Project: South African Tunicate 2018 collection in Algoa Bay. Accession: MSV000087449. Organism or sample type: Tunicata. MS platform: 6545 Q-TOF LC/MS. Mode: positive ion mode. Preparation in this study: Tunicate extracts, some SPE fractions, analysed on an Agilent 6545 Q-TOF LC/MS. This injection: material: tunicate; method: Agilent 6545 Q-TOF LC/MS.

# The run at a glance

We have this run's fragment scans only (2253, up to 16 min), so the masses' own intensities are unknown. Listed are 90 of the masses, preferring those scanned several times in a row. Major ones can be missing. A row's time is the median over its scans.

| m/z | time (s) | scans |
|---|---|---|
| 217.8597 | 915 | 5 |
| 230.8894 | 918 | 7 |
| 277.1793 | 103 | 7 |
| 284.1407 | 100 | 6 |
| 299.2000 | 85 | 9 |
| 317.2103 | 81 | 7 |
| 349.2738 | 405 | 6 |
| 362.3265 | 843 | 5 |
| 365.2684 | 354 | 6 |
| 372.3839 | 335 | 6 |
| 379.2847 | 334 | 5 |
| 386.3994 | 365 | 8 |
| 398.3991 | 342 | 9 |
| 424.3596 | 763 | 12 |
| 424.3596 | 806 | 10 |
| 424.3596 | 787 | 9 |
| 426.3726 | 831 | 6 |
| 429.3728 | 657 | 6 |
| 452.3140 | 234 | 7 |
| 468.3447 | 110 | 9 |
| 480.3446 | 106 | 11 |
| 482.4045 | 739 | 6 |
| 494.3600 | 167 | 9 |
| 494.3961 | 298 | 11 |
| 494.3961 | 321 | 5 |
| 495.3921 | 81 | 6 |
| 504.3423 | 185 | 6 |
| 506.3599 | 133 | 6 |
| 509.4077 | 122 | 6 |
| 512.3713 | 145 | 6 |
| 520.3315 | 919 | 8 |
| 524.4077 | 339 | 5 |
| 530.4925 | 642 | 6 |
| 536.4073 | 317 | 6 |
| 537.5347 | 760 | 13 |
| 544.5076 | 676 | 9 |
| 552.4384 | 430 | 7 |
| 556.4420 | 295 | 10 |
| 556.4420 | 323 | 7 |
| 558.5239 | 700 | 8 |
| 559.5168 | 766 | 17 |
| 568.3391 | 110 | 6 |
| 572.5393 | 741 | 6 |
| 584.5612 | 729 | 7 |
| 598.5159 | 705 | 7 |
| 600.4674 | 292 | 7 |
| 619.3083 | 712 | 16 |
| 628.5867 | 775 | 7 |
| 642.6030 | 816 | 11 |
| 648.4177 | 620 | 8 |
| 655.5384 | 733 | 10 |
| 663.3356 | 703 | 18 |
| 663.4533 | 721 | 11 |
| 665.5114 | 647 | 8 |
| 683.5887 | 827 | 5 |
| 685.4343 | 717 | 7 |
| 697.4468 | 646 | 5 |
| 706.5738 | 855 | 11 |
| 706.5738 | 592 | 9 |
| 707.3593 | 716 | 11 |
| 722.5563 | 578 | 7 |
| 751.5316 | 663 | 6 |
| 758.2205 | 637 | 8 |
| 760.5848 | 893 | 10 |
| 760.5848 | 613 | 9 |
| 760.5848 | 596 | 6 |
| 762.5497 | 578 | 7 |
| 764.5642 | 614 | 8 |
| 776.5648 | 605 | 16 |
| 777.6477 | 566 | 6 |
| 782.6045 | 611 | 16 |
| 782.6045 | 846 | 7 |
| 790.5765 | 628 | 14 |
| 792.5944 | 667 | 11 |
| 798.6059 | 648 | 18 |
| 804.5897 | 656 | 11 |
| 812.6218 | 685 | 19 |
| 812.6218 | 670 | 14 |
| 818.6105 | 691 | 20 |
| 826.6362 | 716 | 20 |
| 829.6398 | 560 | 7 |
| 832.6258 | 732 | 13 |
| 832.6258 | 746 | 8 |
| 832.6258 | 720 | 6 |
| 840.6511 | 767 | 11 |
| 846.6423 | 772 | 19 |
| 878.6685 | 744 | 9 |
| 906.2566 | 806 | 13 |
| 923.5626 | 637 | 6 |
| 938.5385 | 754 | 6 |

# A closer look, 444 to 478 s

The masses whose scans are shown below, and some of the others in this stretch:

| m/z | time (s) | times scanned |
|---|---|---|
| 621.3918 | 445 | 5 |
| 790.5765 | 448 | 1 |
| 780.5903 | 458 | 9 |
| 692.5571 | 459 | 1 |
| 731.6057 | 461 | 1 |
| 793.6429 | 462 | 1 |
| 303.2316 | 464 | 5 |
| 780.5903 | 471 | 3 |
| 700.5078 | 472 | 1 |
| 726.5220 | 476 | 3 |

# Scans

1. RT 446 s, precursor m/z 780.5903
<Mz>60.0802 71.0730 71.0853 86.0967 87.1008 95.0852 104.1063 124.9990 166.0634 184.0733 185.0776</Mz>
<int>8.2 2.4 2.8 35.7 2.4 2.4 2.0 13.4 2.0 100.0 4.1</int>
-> Composition C45H83NO7P+; not identified further. Likely class: Glycerophospholipids.
Peaks:
- m/z 60.0802 C3H10N+
- m/z 86.0967 C5H12N+
- m/z 124.9990 C2H6O4P+
- m/z 184.0733 C5H15NO4P+

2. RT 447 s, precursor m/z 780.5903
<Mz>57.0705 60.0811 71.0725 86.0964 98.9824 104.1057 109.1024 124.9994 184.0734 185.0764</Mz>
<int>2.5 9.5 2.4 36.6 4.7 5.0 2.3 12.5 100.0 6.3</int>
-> Composition C45H83NO7P+; not identified further. Likely class: Glycerophospholipids.
Peaks:
- m/z 60.0811 C3H10N+
- m/z 86.0964 C5H12N+
- m/z 104.1057 C5H14NO+
- m/z 124.9994 C2H6O4P+
- m/z 184.0734 C5H15NO4P+

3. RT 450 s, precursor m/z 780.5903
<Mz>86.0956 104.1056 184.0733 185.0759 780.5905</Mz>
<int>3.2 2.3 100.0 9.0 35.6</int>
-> Composition C45H83NO7P+; not identified further. Likely class: Glycerophospholipids.
Peaks:
- m/z 184.0733 C5H15NO4P+
- m/z 780.5905 precursor

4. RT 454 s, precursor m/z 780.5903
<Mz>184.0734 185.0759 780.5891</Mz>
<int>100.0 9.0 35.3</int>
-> Composition C45H83NO7P+; not identified further. Likely class: Glycerophospholipids.
Peaks:
- m/z 184.0734 C5H15NO4P+
- m/z 780.5891 precursor

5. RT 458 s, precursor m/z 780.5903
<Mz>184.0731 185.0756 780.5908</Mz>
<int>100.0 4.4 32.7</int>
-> Composition C45H83NO7P+; not identified further. Likely class: Glycerophospholipids.
Peaks:
- m/z 184.0731 C5H15NO4P+
- m/z 780.5908 precursor

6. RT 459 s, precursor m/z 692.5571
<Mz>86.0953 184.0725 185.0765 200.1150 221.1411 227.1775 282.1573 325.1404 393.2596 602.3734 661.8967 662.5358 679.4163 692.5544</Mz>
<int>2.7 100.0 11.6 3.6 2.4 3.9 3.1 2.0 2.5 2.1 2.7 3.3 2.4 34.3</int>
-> Lipid: PC O-30:0 (C38H78NO7P, [M+H]+).
Peaks:
- m/z 184.0725 C5H15NO4P+
- m/z 692.5544 precursor

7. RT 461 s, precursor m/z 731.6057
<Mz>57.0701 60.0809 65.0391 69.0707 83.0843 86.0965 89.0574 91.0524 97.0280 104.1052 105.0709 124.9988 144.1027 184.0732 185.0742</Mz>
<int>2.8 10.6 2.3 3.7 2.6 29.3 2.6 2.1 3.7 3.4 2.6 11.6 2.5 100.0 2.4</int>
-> SM 36:1;O2, C41H83N2O6P, [M+H]+; sphingomyelin by its class-specific fragments.
Peaks:
- m/z 60.0809 C3H10N+
- m/z 86.0965 C5H12N+
- m/z 124.9988 C2H6O4P+
- m/z 184.0732 C5H15NO4P+

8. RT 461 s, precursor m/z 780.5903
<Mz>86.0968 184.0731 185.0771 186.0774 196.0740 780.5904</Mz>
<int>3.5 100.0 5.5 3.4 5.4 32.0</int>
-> Composition C45H83NO7P+; not identified further. Likely class: Glycerophospholipids.
Peaks:
- m/z 184.0731 C5H15NO4P+
- m/z 196.0740 C13H10NO+
- m/z 780.5904 precursor

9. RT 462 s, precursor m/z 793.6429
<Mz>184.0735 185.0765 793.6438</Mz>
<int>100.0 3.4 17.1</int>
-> Likely formula C43H86NO8P ([M+NH4]+, ion C43H90N2O8P+). Likely class: Glycerophospholipids.
Peaks:
- m/z 184.0735 C5H15NO4P+
- m/z 793.6438 precursor

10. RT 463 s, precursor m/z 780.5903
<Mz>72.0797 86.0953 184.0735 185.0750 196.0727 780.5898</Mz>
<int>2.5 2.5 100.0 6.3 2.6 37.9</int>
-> Composition C45H83NO7P+; not identified further. Likely class: Glycerophospholipids.
Peaks:
- m/z 184.0735 C5H15NO4P+
- m/z 780.5898 precursor

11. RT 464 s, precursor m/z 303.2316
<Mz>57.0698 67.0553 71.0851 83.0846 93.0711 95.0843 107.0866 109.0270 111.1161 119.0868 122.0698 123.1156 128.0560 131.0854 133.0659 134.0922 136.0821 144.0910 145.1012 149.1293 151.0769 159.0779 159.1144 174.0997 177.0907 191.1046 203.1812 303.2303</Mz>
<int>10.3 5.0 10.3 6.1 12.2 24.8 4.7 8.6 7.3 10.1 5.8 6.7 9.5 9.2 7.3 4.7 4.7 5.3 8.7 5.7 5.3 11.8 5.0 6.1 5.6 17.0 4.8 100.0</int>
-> Composition C20H31O2+; not identified further.

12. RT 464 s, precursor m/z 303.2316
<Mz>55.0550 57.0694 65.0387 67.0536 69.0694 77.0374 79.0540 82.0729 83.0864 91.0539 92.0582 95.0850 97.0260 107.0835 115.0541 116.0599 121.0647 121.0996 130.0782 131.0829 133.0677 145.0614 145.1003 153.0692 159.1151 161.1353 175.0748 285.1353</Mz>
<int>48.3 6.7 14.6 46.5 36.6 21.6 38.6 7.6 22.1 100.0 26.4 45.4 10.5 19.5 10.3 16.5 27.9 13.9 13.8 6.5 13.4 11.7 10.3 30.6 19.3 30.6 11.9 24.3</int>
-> Composition C20H31O2+; not identified further.
Peaks:
- m/z 55.0550 C4H7+
- m/z 57.0694 C4H9+
- m/z 65.0387 C5H5+
- m/z 67.0536 C5H7+
- m/z 69.0694 C5H9+
- m/z 77.0374 C6H5+
- m/z 79.0540 C6H7+
- m/z 91.0539 C7H7+
- m/z 95.0850 C7H11+
- m/z 115.0541 C9H7+
- m/z 121.0647 C8H9O+
- m/z 130.0782 C10H10+•
- m/z 145.1003 C11H13+
- m/z 153.0692 C12H9+
- m/z 175.0748 C11H11O2+

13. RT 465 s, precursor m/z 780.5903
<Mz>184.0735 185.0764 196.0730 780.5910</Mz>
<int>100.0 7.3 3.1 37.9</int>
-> Composition C45H83NO7P+; not identified further. Likely class: Glycerophospholipids.
Peaks:
- m/z 184.0735 C5H15NO4P+
- m/z 780.5910 precursor

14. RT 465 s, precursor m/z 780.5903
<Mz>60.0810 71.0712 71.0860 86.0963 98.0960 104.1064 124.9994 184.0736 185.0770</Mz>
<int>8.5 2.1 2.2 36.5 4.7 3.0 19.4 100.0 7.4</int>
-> Composition C45H83NO7P+; not identified further. Likely class: Glycerophospholipids.
Peaks:
- m/z 60.0810 C3H10N+
- m/z 86.0963 C5H12N+
- m/z 98.0960 C6H12N+
- m/z 124.9994 C2H6O4P+
- m/z 184.0736 C5H15NO4P+

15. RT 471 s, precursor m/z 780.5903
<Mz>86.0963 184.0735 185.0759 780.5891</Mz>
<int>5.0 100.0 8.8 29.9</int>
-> Composition C45H83NO7P+; not identified further. Likely class: Glycerophospholipids.
Peaks:
- m/z 86.0963 C5H12N+
- m/z 184.0735 C5H15NO4P+
- m/z 780.5891 precursor

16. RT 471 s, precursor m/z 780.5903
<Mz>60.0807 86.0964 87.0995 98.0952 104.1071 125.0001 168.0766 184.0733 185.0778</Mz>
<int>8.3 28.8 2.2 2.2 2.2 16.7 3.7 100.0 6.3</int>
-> Composition C45H83NO7P+; not identified further. Likely class: Glycerophospholipids.
Peaks:
- m/z 60.0807 C3H10N+
- m/z 86.0964 C5H12N+
- m/z 125.0001 C2H6O4P+
- m/z 184.0733 C5H15NO4P+

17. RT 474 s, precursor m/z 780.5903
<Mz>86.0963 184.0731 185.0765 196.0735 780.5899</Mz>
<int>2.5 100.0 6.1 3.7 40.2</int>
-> Composition C45H83NO7P+; not identified further. Likely class: Glycerophospholipids.
Peaks:
- m/z 184.0731 C5H15NO4P+
- m/z 780.5899 precursor

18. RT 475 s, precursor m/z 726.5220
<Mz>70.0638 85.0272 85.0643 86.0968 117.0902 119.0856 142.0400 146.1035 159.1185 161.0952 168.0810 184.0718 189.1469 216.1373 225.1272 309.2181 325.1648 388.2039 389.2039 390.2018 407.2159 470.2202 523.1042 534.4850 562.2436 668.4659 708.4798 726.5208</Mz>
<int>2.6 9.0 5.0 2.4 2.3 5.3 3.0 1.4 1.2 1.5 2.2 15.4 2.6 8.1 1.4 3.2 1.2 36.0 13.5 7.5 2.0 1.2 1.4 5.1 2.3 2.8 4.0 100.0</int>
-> Small ions: 119.0856 C9H11+, 86.0968 C5H12N+, 85.0272 C4H5O2+. Formula: undetermined. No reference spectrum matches.

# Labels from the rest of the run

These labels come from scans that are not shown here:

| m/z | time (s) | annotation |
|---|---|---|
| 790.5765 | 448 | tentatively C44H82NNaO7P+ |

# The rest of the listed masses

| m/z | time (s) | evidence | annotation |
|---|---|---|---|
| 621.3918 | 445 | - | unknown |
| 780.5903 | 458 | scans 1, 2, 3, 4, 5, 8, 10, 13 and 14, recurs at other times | C45H83NO7P+ (perhaps background, or a peak's tail) |
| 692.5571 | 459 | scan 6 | PC O-30:0, C38H78NO7P [M+H]+ |
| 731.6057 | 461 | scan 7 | SM 36:1;O2, C41H83N2O6P [M+H]+ |
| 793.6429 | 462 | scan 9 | probably C43H86NO8P [M+NH4]+ |
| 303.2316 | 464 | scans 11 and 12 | probably C20H31O2+ |
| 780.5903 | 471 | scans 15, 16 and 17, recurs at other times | C45H83NO7P+ (perhaps background, or a peak's tail) |
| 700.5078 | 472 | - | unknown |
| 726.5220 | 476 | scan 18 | unknown |